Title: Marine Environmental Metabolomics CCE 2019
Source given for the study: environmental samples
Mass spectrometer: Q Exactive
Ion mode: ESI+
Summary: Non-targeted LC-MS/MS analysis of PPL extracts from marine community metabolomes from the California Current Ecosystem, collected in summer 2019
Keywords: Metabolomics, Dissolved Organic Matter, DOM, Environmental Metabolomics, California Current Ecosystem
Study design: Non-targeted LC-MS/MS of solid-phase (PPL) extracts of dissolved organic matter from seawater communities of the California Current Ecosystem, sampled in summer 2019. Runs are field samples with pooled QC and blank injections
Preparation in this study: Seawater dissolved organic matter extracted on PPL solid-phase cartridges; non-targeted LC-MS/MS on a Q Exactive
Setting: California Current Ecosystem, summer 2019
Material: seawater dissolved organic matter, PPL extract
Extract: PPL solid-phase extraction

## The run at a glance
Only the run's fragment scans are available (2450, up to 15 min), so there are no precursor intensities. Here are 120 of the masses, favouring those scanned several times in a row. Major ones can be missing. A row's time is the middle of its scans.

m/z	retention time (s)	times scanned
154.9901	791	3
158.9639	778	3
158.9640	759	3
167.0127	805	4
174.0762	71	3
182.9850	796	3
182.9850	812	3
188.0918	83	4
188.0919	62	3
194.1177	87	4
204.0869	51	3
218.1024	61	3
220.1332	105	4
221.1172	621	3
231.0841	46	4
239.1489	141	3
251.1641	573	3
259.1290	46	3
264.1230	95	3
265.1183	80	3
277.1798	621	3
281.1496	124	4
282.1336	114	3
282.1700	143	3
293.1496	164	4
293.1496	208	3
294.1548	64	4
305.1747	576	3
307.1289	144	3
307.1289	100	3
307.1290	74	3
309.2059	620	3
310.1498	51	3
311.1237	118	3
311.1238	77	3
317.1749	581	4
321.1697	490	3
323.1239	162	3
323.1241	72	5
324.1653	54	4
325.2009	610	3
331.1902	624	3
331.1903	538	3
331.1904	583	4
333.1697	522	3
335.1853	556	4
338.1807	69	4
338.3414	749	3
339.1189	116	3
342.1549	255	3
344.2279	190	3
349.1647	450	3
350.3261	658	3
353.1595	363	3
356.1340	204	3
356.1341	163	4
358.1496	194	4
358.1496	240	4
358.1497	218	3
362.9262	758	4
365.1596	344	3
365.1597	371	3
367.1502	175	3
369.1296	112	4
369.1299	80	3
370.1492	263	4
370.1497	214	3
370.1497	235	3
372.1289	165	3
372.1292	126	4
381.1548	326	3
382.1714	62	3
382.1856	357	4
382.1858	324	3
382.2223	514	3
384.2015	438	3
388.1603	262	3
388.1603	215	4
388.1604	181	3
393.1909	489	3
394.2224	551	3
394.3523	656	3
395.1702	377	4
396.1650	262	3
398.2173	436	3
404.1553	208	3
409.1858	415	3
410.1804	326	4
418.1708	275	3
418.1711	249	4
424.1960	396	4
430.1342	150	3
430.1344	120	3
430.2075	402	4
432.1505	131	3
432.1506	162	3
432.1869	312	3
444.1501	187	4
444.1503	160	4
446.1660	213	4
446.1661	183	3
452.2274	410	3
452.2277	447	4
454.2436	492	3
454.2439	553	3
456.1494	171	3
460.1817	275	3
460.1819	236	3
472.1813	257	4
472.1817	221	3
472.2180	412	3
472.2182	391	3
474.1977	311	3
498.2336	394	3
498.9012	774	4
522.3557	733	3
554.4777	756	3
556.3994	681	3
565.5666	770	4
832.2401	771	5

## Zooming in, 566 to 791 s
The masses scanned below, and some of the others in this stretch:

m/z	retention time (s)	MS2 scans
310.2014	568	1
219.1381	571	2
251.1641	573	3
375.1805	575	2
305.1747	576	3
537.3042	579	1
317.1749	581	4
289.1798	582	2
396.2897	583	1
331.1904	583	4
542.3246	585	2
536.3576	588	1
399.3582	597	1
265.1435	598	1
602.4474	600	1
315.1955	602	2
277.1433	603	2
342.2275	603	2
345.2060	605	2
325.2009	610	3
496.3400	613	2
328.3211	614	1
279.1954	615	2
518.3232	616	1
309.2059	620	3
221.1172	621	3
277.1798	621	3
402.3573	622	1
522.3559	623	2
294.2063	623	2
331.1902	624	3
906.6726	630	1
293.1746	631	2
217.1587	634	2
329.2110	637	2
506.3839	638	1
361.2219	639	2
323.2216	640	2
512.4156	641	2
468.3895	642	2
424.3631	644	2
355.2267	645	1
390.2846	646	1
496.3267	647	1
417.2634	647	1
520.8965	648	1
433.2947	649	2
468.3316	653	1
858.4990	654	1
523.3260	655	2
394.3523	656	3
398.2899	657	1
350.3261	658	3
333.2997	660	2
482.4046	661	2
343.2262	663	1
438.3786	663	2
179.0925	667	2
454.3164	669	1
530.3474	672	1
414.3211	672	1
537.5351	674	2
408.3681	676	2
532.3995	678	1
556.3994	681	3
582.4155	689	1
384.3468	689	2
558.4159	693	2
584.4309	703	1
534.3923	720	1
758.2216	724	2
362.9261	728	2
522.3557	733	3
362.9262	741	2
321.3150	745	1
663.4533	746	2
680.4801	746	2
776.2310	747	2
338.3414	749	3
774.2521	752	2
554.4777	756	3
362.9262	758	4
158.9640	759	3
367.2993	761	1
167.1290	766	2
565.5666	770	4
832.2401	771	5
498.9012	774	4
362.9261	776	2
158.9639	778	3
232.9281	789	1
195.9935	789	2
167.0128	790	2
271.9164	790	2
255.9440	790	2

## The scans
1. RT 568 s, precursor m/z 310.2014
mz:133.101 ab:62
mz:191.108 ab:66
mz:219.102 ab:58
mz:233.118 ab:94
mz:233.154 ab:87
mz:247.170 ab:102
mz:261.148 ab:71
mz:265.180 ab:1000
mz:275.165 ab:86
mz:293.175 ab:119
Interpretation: The ion is C17H28NO4+.
Annotated peaks: 133.101: C10H13+ | 191.108: C12H15O2+ | 233.118: C14H17O3+ | 233.154: C15H21O2+ loss of C2H7NO2 | 247.170: C16H23O2+ loss of CH5NO2 | 265.180: C16H25O3+ loss of CH3NO | 275.165: C17H23O3+ loss of H2O + NH3 | 293.175: C17H25O4+ loss of NH3

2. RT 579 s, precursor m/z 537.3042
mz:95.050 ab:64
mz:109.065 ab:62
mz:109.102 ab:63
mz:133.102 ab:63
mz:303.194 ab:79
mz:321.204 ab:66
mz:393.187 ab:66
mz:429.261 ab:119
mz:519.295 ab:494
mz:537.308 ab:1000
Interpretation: Ion C27H46NaO9+, likely [M+Na]+ of C27H46O9; structure open.
Annotated peaks: 95.050: C6H7O+ | 109.065: C7H9O+ | 109.102: C8H13+ | 133.102: C10H13+ | 303.194: C17H28NaO3+ | 321.204: C17H30NaO4+ | 519.295: C27H44NaO8+ loss of H2O | 537.308: precursor

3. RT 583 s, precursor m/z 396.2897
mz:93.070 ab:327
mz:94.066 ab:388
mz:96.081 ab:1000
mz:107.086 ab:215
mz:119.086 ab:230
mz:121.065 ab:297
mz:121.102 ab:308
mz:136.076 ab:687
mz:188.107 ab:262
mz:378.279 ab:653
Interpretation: The ion is C26H38NO2+.
Annotated peaks: 93.070: C7H9+ | 94.066: C6H8N+ | 96.081: C6H10N+ | 107.086: C8H11+ | 119.086: C9H11+ | 121.065: C8H9O+ | 121.102: C9H13+ | 136.076: C8H10NO+ | 188.107: C12H14NO+

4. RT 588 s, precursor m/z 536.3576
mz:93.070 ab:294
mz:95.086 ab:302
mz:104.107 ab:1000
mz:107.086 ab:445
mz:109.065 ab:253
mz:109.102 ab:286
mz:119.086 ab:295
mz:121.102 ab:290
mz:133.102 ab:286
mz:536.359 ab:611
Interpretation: The ion is C30H50NO7+.
Annotated peaks: 93.070: C7H9+ | 95.086: C7H11+ | 104.107: C5H14NO+ | 107.086: C8H11+ | 109.065: C7H9O+ | 109.102: C8H13+ | 119.086: C9H11+ | 121.102: C9H13+ | 133.102: C10H13+ | 536.359: precursor

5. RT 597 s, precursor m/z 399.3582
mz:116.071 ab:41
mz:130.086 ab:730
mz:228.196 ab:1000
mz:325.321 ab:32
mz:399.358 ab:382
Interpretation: Ion C23H47N2O3+, likely [M+H]+ of C23H46N2O3; structure open.
Annotated peaks: 116.071: C5H10NO2+ | 130.086: C6H12NO2+ | 228.196: C13H26NO2+ | 399.358: precursor

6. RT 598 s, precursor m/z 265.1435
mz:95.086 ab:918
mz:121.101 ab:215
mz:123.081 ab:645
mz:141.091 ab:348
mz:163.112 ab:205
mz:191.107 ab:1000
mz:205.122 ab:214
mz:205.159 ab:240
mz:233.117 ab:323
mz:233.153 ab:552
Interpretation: The ion is C15H21O4+.
Annotated peaks: 95.086: C7H11+ | 121.101: C9H13+ | 123.081: C8H11O+ | 141.091: C8H13O2+ | 163.112: C11H15O+ | 191.107: C12H15O2+ loss of C3H6O2 | 205.122: C13H17O2+ loss of C2H4O2 | 233.117: C14H17O3+ loss of CH4O

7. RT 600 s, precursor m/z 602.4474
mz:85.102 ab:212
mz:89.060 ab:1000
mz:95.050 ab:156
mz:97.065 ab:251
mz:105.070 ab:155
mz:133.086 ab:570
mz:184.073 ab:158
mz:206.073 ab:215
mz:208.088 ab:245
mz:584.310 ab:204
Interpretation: Ion C29H64NO11+, likely [M+NH4]+ of C29H60O11; structure open. Likely class: Organooxygen compounds.
Structure candidates for C29H60O11 [M+NH4]+, most likely first: CCCCCCCCCOCCOCCOCCOCCOCCOCCOCCOCCOCCOCCO: 0.27 | not listed: 0.73
Annotated peaks: 85.102: C6H13+ | 89.060: C4H9O2+ | 95.050: C6H7O+ | 97.065: C6H9O+ | 105.070: C8H9+ | 133.086: C6H13O3+ | 208.088: C15H12O+•

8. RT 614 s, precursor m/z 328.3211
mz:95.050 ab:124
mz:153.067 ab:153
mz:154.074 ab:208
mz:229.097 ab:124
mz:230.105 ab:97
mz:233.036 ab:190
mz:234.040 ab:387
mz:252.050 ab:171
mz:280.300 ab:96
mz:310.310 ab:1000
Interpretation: The ion is C20H42NO2+.

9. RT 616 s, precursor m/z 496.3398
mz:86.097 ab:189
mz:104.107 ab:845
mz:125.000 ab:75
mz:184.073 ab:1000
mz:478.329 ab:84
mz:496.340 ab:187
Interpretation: lysophosphatidylcholine; LPC 16:0; C24H50NO7P; [M+H]+.
Annotated peaks: 86.097: C5H12N+ | 104.107: C5H14NO+ | 125.000: C2H6O4P+ | 184.073: C5H15NO4P+ | 478.329: C24H49NO6P+ loss of H2O | 496.340: precursor

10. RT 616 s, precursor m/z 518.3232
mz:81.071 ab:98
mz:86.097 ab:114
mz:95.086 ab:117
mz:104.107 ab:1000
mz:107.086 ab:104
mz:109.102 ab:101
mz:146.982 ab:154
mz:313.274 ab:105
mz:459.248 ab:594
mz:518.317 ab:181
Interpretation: Comes out with scan 9, and the two masses fit one molecule, C24H50NO7P, as [M+H]+ there and [M+Na]+ here. So this ion is probably C24H50NNaO7P+.
Annotated peaks: 81.071: C6H9+ | 86.097: C5H12N+ | 95.086: C7H11+ | 104.107: C5H14NO+ | 107.086: C8H11+ | 109.102: C8H13+ | 146.982: C2H5NaO4P+ | 459.248: C21H41NaO7P+ loss of C3H9N

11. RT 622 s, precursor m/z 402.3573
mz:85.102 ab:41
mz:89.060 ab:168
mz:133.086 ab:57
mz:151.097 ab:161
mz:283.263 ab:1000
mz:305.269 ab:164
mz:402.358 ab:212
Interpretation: Best ion formula, uncertain: C23H48NO4+.
Annotated peaks: 85.102: C6H13+ | 151.097: C6H15O4+ | 283.263: C18H35O2+ | 305.269: C17H37O4+ loss of C6H11N | 402.358: precursor

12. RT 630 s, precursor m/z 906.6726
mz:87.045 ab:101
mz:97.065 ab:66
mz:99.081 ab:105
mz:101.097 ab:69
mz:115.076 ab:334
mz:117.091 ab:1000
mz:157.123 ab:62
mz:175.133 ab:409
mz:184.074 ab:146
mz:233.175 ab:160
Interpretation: Likely CC(O)COC(C)COC(C)COC(C)COC(C)COC(C)COC(C)COC(C)COC(C)COC(C)COC(C)COC(C)COC(C)COC(C)COC(C)CO (C45H92O16, [M+NH4]+). Likely class: Organooxygen compounds.
Structure candidates for C45H92O16 [M+NH4]+, most likely first: CC(O)COC(C)COC(C)COC(C)COC(C)COC(C)COC(C)COC(C)COC(C)COC(C)COC(C)COC(C)COC(C)COC(C)COC(C)CO: 0.76 | not listed: 0.24
Annotated peaks: 87.045: C4H7O2+ | 97.065: C6H9O+ | 99.081: C6H11O+ | 101.097: C6H13O+ | 115.076: C6H11O2+ | 117.091: C6H13O2+ | 157.123: C9H17O2+ | 175.133: C9H19O3+ | 233.175: C12H25O4+

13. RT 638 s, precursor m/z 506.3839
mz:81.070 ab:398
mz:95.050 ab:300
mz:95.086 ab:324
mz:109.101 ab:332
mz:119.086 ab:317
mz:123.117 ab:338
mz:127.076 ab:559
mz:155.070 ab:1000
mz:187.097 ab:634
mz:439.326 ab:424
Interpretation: Ion C30H52NO5+, likely [M+NH4]+ of C30H48O5; structure open.
Structure candidates for C30H48O5 [M+NH4]+, most likely first: Asiatic Acid, CC1CCC2(C(=O)O)CCC3(C)C(=CCC4C5(C)CC(O)C(O)C(C)(CO)C5CCC43C)C2C1C: 0.12 | not listed: 0.88
Annotated peaks: 81.070: C6H9+ | 95.050: C6H7O+ | 95.086: C7H11+ | 109.101: C8H13+ | 119.086: C9H11+ | 123.117: C9H15+ | 127.076: C7H11O2+ | 155.070: C8H11O3+ | 187.097: C9H15O4+

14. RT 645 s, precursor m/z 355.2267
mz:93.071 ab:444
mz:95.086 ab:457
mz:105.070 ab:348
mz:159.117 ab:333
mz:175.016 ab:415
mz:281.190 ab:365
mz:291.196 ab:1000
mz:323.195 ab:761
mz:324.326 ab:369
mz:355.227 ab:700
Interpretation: The ion is C23H31O3+.
Annotated peaks: 93.071: C7H9+ | 95.086: C7H11+ | 105.070: C8H9+ | 159.117: C12H15+ | 281.190: C20H25O+ loss of C3H6O2 | 291.196: C18H27O3+ loss of C5H4 | 355.227: precursor

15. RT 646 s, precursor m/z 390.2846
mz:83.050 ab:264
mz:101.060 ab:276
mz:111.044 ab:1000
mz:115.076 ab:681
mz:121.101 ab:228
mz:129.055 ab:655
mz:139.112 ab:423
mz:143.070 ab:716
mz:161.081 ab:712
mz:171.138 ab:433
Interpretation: Ion C20H40NO6+, likely [M+NH4]+ of C20H36O6; structure open. Likely class: Fatty Acyls.
Annotated peaks: 83.050: C5H7O+ | 101.060: C5H9O2+ | 111.044: C6H7O2+ | 115.076: C6H11O2+ | 121.101: C9H13+ | 129.055: C6H9O3+ | 139.112: C9H15O+ | 143.070: C7H11O3+ | 161.081: C7H13O4+ | 171.138: C10H19O2+

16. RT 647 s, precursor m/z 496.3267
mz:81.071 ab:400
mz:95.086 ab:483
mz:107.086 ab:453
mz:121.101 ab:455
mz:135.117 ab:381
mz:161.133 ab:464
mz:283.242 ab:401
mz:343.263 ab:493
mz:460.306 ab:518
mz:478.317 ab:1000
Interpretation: The ion is C27H46NO7+.
Annotated peaks: 81.071: C6H9+ | 95.086: C7H11+ | 107.086: C8H11+ | 121.101: C9H13+ | 135.117: C10H15+ | 161.133: C12H17+ | 343.263: C23H35O2+ | 460.306: C27H42NO5+ loss of 2 H2O | 478.317: C27H44NO6+ loss of H2O

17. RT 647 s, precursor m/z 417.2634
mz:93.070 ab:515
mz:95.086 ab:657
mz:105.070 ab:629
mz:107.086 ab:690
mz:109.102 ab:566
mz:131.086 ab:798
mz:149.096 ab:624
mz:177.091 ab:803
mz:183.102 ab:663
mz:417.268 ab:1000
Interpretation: The ion is C25H37O5+.
Annotated peaks: 93.070: C7H9+ | 95.086: C7H11+ | 105.070: C8H9+ | 107.086: C8H11+ | 109.102: C8H13+ | 131.086: C10H11+ | 149.096: C10H13O+ | 177.091: C11H13O2+ | 183.102: C10H15O3+ | 417.268: precursor

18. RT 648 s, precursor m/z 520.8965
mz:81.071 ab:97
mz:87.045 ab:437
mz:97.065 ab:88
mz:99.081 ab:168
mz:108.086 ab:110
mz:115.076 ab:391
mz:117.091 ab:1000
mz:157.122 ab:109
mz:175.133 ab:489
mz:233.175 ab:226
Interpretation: By mass alone: 117.091 C6H13O2+, 115.076 C6H11O2+, 99.081 C6H11O+, 97.065 C6H9O+, 87.045 C4H7O2+, 81.071 C6H9+. Formula: undetermined. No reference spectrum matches.

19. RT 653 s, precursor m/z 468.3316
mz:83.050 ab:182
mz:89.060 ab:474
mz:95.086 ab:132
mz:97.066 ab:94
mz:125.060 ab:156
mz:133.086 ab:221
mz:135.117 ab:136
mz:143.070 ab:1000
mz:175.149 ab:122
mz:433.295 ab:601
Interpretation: Ion C26H46NO6+, likely [M+NH4]+ of C26H42O6; structure open.
Annotated peaks: 83.050: C5H7O+ | 95.086: C7H11+ | 97.066: C6H9O+ | 125.060: C7H9O2+ | 135.117: C10H15+ | 143.070: C7H11O3+ | 175.149: C13H19+ | 433.295: C26H41O5+ loss of H2O + NH3

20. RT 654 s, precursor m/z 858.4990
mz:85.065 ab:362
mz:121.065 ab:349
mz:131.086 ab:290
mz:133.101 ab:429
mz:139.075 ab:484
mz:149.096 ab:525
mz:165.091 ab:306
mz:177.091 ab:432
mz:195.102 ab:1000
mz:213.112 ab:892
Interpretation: Ion C47H72NO13+, likely [M+NH4]+ of C47H68O13; structure open.
Annotated peaks: 85.065: C5H9O+ | 121.065: C8H9O+ | 131.086: C10H11+ | 133.101: C10H13+ | 139.075: C8H11O2+ | 149.096: C10H13O+ | 165.091: C10H13O2+ | 177.091: C11H13O2+ | 195.102: C11H15O3+

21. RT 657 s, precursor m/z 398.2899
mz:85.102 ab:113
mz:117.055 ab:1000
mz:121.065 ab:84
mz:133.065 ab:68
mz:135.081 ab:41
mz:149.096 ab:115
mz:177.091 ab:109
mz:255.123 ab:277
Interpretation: The ion is C22H40NO5+. Likely class: Phenol ethers.
Annotated peaks: 85.102: C6H13+ | 117.055: C5H9O3+ | 121.065: C8H9O+ | 133.065: C9H9O+ | 135.081: C9H11O+ | 149.096: C10H13O+ | 177.091: C11H13O2+ | 255.123: C13H19O5+

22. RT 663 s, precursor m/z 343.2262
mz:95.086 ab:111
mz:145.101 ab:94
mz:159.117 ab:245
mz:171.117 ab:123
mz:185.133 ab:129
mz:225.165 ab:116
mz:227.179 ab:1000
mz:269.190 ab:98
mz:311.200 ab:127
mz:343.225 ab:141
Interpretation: The ion is C22H31O3+.
Annotated peaks: 95.086: C7H11+ | 159.117: C12H15+ | 171.117: C13H15+ | 185.133: C14H17+ | 225.165: C17H21+ | 227.179: C17H23+ | 343.225: precursor

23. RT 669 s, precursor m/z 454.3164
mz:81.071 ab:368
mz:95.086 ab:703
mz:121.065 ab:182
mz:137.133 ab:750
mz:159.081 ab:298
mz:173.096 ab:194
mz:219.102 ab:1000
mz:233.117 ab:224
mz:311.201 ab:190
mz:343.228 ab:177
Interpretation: Ion C25H44NO6+, likely [M+NH4]+ of C25H40O6; structure open.
Annotated peaks: 81.071: C6H9+ | 95.086: C7H11+ | 121.065: C8H9O+ | 137.133: C10H17+ | 159.081: C11H11O+ | 219.102: C13H15O3+ | 233.117: C14H17O3+ | 343.228: C22H31O3+

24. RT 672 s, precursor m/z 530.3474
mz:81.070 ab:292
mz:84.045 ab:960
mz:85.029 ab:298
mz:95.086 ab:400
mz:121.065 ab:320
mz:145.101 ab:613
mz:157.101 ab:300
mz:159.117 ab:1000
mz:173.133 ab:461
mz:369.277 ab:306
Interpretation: The ion is C31H48NO6+.
Annotated peaks: 81.070: C6H9+ | 84.045: C4H6NO+ | 85.029: C4H5O2+ | 95.086: C7H11+ | 121.065: C8H9O+ | 157.101: C12H13+ | 159.117: C12H15+ | 173.133: C13H17+

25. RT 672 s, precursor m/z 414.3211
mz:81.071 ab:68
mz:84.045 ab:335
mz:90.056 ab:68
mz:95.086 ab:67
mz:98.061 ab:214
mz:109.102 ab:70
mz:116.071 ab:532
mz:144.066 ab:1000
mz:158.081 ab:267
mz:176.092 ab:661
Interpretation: Level 3: related to the [M+H]+ ion of aminoadipic acid-C16:0, CCCCCCCCCCCCCCCC(=O)NC(CCCC(=O)O)C(=O)O, with +CH2 (+14.0157 Da). So [M+H]+ of C23H43NO5. The link is tentative.
Annotated peaks: 81.071: C6H9+ | 95.086: C7H11+ | 98.061: C5H8NO+ | 109.102: C8H13+ | 116.071: C5H10NO2+ | 144.066: C6H10NO3+ | 158.081: C7H12NO3+ | 176.092: C7H14NO4+

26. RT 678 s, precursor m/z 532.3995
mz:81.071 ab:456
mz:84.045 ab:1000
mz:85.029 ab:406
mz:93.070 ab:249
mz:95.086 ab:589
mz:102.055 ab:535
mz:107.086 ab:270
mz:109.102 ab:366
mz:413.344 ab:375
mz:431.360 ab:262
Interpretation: The ion is C32H54NO5+.
Annotated peaks: 81.071: C6H9+ | 84.045: C4H6NO+ | 85.029: C4H5O2+ | 93.070: C7H9+ | 95.086: C7H11+ | 102.055: C4H8NO2+ | 107.086: C8H11+ | 109.102: C8H13+ | 413.344: C28H45O2+

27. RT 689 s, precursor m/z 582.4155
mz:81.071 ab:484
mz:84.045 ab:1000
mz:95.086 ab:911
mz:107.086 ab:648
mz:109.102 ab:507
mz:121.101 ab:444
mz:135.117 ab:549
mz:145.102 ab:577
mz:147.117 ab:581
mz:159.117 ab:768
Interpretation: The ion is C36H56NO5+.
Annotated peaks: 81.071: C6H9+ | 84.045: C4H6NO+ | 95.086: C7H11+ | 107.086: C8H11+ | 109.102: C8H13+ | 121.101: C9H13+ | 135.117: C10H15+ | 147.117: C11H15+ | 159.117: C12H15+

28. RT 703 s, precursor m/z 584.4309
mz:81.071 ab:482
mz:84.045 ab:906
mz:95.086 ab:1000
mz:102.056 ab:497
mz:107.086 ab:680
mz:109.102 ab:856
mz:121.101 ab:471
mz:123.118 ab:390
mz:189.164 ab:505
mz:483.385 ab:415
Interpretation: The ion is C36H58NO5+.
Annotated peaks: 81.071: C6H9+ | 84.045: C4H6NO+ | 95.086: C7H11+ | 102.056: C4H8NO2+ | 107.086: C8H11+ | 109.102: C8H13+ | 121.101: C9H13+ | 123.118: C9H15+ | 189.164: C14H21+ | 483.385: C32H51O3+

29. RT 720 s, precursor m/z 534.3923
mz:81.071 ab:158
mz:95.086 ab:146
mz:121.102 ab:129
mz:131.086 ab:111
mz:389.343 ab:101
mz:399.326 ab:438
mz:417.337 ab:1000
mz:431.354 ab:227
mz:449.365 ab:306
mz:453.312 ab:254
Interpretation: Best ion formula, uncertain: C29H57ClNO5+.
Annotated peaks: 81.071: C6H9+ | 95.086: C7H11+ | 121.102: C9H13+ | 131.086: C10H11+ | 389.343: C26H45O2+

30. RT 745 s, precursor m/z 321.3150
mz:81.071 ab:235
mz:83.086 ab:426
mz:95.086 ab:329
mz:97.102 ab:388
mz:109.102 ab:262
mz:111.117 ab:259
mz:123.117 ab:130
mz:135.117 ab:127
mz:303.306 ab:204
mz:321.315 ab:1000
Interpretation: The ion is C22H41O+. Likely class: Fatty Acyls.
Annotated peaks: 81.071: C6H9+ | 83.086: C6H11+ | 95.086: C7H11+ | 97.102: C7H13+ | 109.102: C8H13+ | 111.117: C8H15+ | 123.117: C9H15+ | 135.117: C10H15+ | 303.306: C22H39+ loss of H2O | 321.315: precursor

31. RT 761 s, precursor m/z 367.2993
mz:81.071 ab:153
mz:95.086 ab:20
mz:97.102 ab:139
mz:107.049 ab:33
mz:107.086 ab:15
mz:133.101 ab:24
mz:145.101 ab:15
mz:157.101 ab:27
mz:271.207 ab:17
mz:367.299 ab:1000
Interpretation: The ion is C26H39O+. Likely class: Steroids and steroid derivatives.
Structure candidates for C26H38O [M+H]+, most likely first: CC(C)C=CC(C)C1CCC2C3C=CC4=CC(=O)CCC4(C)C3CCC12C: 0.22 | CC(C)C=CC(C)C1CCC2C3C(=O)C=C4C=CCCC4(C)C3CCC12C (in silico): 0.07 | not listed: 0.71
Annotated peaks: 81.071: C6H9+ | 95.086: C7H11+ | 97.102: C7H13+ | 107.049: C7H7O+ | 107.086: C8H11+ | 133.101: C10H13+ | 157.101: C12H13+ | 271.207: C19H27O+ loss of C7H12 | 367.299: precursor

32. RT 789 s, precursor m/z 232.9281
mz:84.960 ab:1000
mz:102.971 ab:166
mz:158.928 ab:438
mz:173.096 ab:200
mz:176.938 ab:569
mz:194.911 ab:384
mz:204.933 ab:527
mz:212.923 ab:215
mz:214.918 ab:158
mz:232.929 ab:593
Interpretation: Likely inorganic or metal-containing ion.

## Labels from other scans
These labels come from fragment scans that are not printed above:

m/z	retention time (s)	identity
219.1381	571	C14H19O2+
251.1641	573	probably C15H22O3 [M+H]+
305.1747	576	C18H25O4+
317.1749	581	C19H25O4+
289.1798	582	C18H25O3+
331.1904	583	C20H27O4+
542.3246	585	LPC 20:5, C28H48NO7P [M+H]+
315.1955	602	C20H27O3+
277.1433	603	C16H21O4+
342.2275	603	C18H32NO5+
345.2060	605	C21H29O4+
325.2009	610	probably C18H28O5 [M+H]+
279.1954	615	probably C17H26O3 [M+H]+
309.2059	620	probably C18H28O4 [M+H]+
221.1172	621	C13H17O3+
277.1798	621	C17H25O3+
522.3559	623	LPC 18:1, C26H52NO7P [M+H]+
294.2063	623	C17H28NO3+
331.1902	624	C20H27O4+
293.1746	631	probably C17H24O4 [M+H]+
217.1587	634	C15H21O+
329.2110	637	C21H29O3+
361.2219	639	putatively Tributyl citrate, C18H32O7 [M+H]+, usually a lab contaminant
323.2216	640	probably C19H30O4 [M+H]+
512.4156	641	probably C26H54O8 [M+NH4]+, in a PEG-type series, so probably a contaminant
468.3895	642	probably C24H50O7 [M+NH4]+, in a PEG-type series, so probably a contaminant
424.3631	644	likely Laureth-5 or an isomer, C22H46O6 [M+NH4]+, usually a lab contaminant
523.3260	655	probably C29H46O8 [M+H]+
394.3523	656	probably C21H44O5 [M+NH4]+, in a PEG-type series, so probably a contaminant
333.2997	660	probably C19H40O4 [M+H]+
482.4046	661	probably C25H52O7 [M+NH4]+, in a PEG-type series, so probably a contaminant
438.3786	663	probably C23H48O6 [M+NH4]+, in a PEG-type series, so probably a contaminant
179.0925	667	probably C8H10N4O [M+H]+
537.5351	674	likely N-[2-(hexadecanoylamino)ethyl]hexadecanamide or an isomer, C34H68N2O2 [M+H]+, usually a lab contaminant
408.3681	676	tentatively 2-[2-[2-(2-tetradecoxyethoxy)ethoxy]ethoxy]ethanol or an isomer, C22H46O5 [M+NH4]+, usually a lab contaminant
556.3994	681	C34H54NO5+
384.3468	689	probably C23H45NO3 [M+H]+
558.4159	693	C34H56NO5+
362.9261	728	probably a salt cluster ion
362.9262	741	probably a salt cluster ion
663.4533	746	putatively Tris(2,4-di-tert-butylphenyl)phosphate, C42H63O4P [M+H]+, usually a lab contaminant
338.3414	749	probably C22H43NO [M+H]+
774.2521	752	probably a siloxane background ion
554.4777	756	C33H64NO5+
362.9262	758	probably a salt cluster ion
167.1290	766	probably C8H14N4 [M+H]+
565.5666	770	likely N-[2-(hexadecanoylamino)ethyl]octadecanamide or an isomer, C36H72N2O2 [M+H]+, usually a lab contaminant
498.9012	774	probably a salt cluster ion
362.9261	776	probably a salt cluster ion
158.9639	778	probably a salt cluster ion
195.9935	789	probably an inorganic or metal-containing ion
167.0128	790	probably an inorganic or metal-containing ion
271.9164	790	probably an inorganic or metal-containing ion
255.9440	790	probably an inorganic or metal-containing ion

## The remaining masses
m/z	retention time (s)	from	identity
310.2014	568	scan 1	C17H28NO4+
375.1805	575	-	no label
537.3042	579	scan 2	probably C27H46O9 [M+Na]+
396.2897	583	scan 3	C26H38NO2+
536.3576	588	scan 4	C30H50NO7+
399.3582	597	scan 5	probably C23H46N2O3 [M+H]+
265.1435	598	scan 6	C15H21O4+
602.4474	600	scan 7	probably C29H60O11 [M+NH4]+
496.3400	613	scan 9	LPC 16:0, C24H50NO7P [M+H]+
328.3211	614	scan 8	probably C20H42NO2+
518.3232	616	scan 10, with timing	probably [M+Na]+ of the molecule that gives 496.3400 (LPC 16:0)
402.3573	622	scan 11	tentatively C23H48NO4+
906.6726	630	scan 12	likely CC(O)COC(C)COC(C)COC(C)COC(C)COC(C)COC(C)COC(C)COC(C)COC(C)COC(C)COC(C)COC(C)COC(C)COC(C)CO, C45H92O16 [M+NH4]+, usually a lab contaminant
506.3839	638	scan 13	probably C30H48O5 [M+NH4]+
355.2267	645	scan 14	C23H31O3+
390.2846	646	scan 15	probably C20H36O6 [M+NH4]+
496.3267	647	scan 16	C27H46NO7+
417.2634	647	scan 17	C25H37O5+
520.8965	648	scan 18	no label
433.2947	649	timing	probably [M+H-H2O]+ of the molecule that gives 468.3316 (C26H42O6)
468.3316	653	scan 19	probably C26H42O6 [M+NH4]+
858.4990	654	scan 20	probably C47H68O13 [M+NH4]+
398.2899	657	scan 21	C22H40NO5+
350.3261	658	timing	probably [M+NH4]+ of the molecule that gives 333.2997 (C19H40O4)
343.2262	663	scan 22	C22H31O3+
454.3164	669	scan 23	probably C25H40O6 [M+NH4]+
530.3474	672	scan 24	C31H48NO6+
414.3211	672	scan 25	probably C23H43NO5 [M+H]+, in a PEG-type series, so probably a contaminant
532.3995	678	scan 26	C32H54NO5+
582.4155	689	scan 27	C36H56NO5+
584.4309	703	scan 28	C36H58NO5+
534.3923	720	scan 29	tentatively C29H57ClNO5+
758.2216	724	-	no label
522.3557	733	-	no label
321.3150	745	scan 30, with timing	probably [M+H-NH3]+ of the molecule that gives 338.3414 (C22H43NO)
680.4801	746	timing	probably [M+NH4]+ of the molecule that gives 663.4533 (putatively Tris(2,4-di-tert-butylphenyl)phosphate), usually a lab contaminant
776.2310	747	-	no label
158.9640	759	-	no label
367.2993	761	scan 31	C26H39O+
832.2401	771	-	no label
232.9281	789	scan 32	probably an inorganic or metal-containing ion

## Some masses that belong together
- At 613 s, 2 masses probably come from one molecule, LPC 16:0 (C24H50NO7P): 496.3400 [M+H]+ and 518.3232 [M+Na]+.
- At 653 s, 2 masses probably come from one molecule, C26H42O6: 468.3316 [M+NH4]+ and 433.2947 [M+H-H2O]+.
- At 660 s, 2 masses probably come from one molecule, C19H40O4: 333.2997 [M+H]+ and 350.3261 [M+NH4]+.
- At 746 s, 2 masses probably come from one molecule, putatively Tris(2,4-di-tert-butylphenyl)phosphate (C42H63O4P), usually a lab contaminant: 663.4533 [M+H]+ and 680.4801 [M+NH4]+.
- At 749 s, 2 masses probably come from one molecule, C22H43NO: 338.3414 [M+H]+ and 321.3150 [M+H-NH3]+.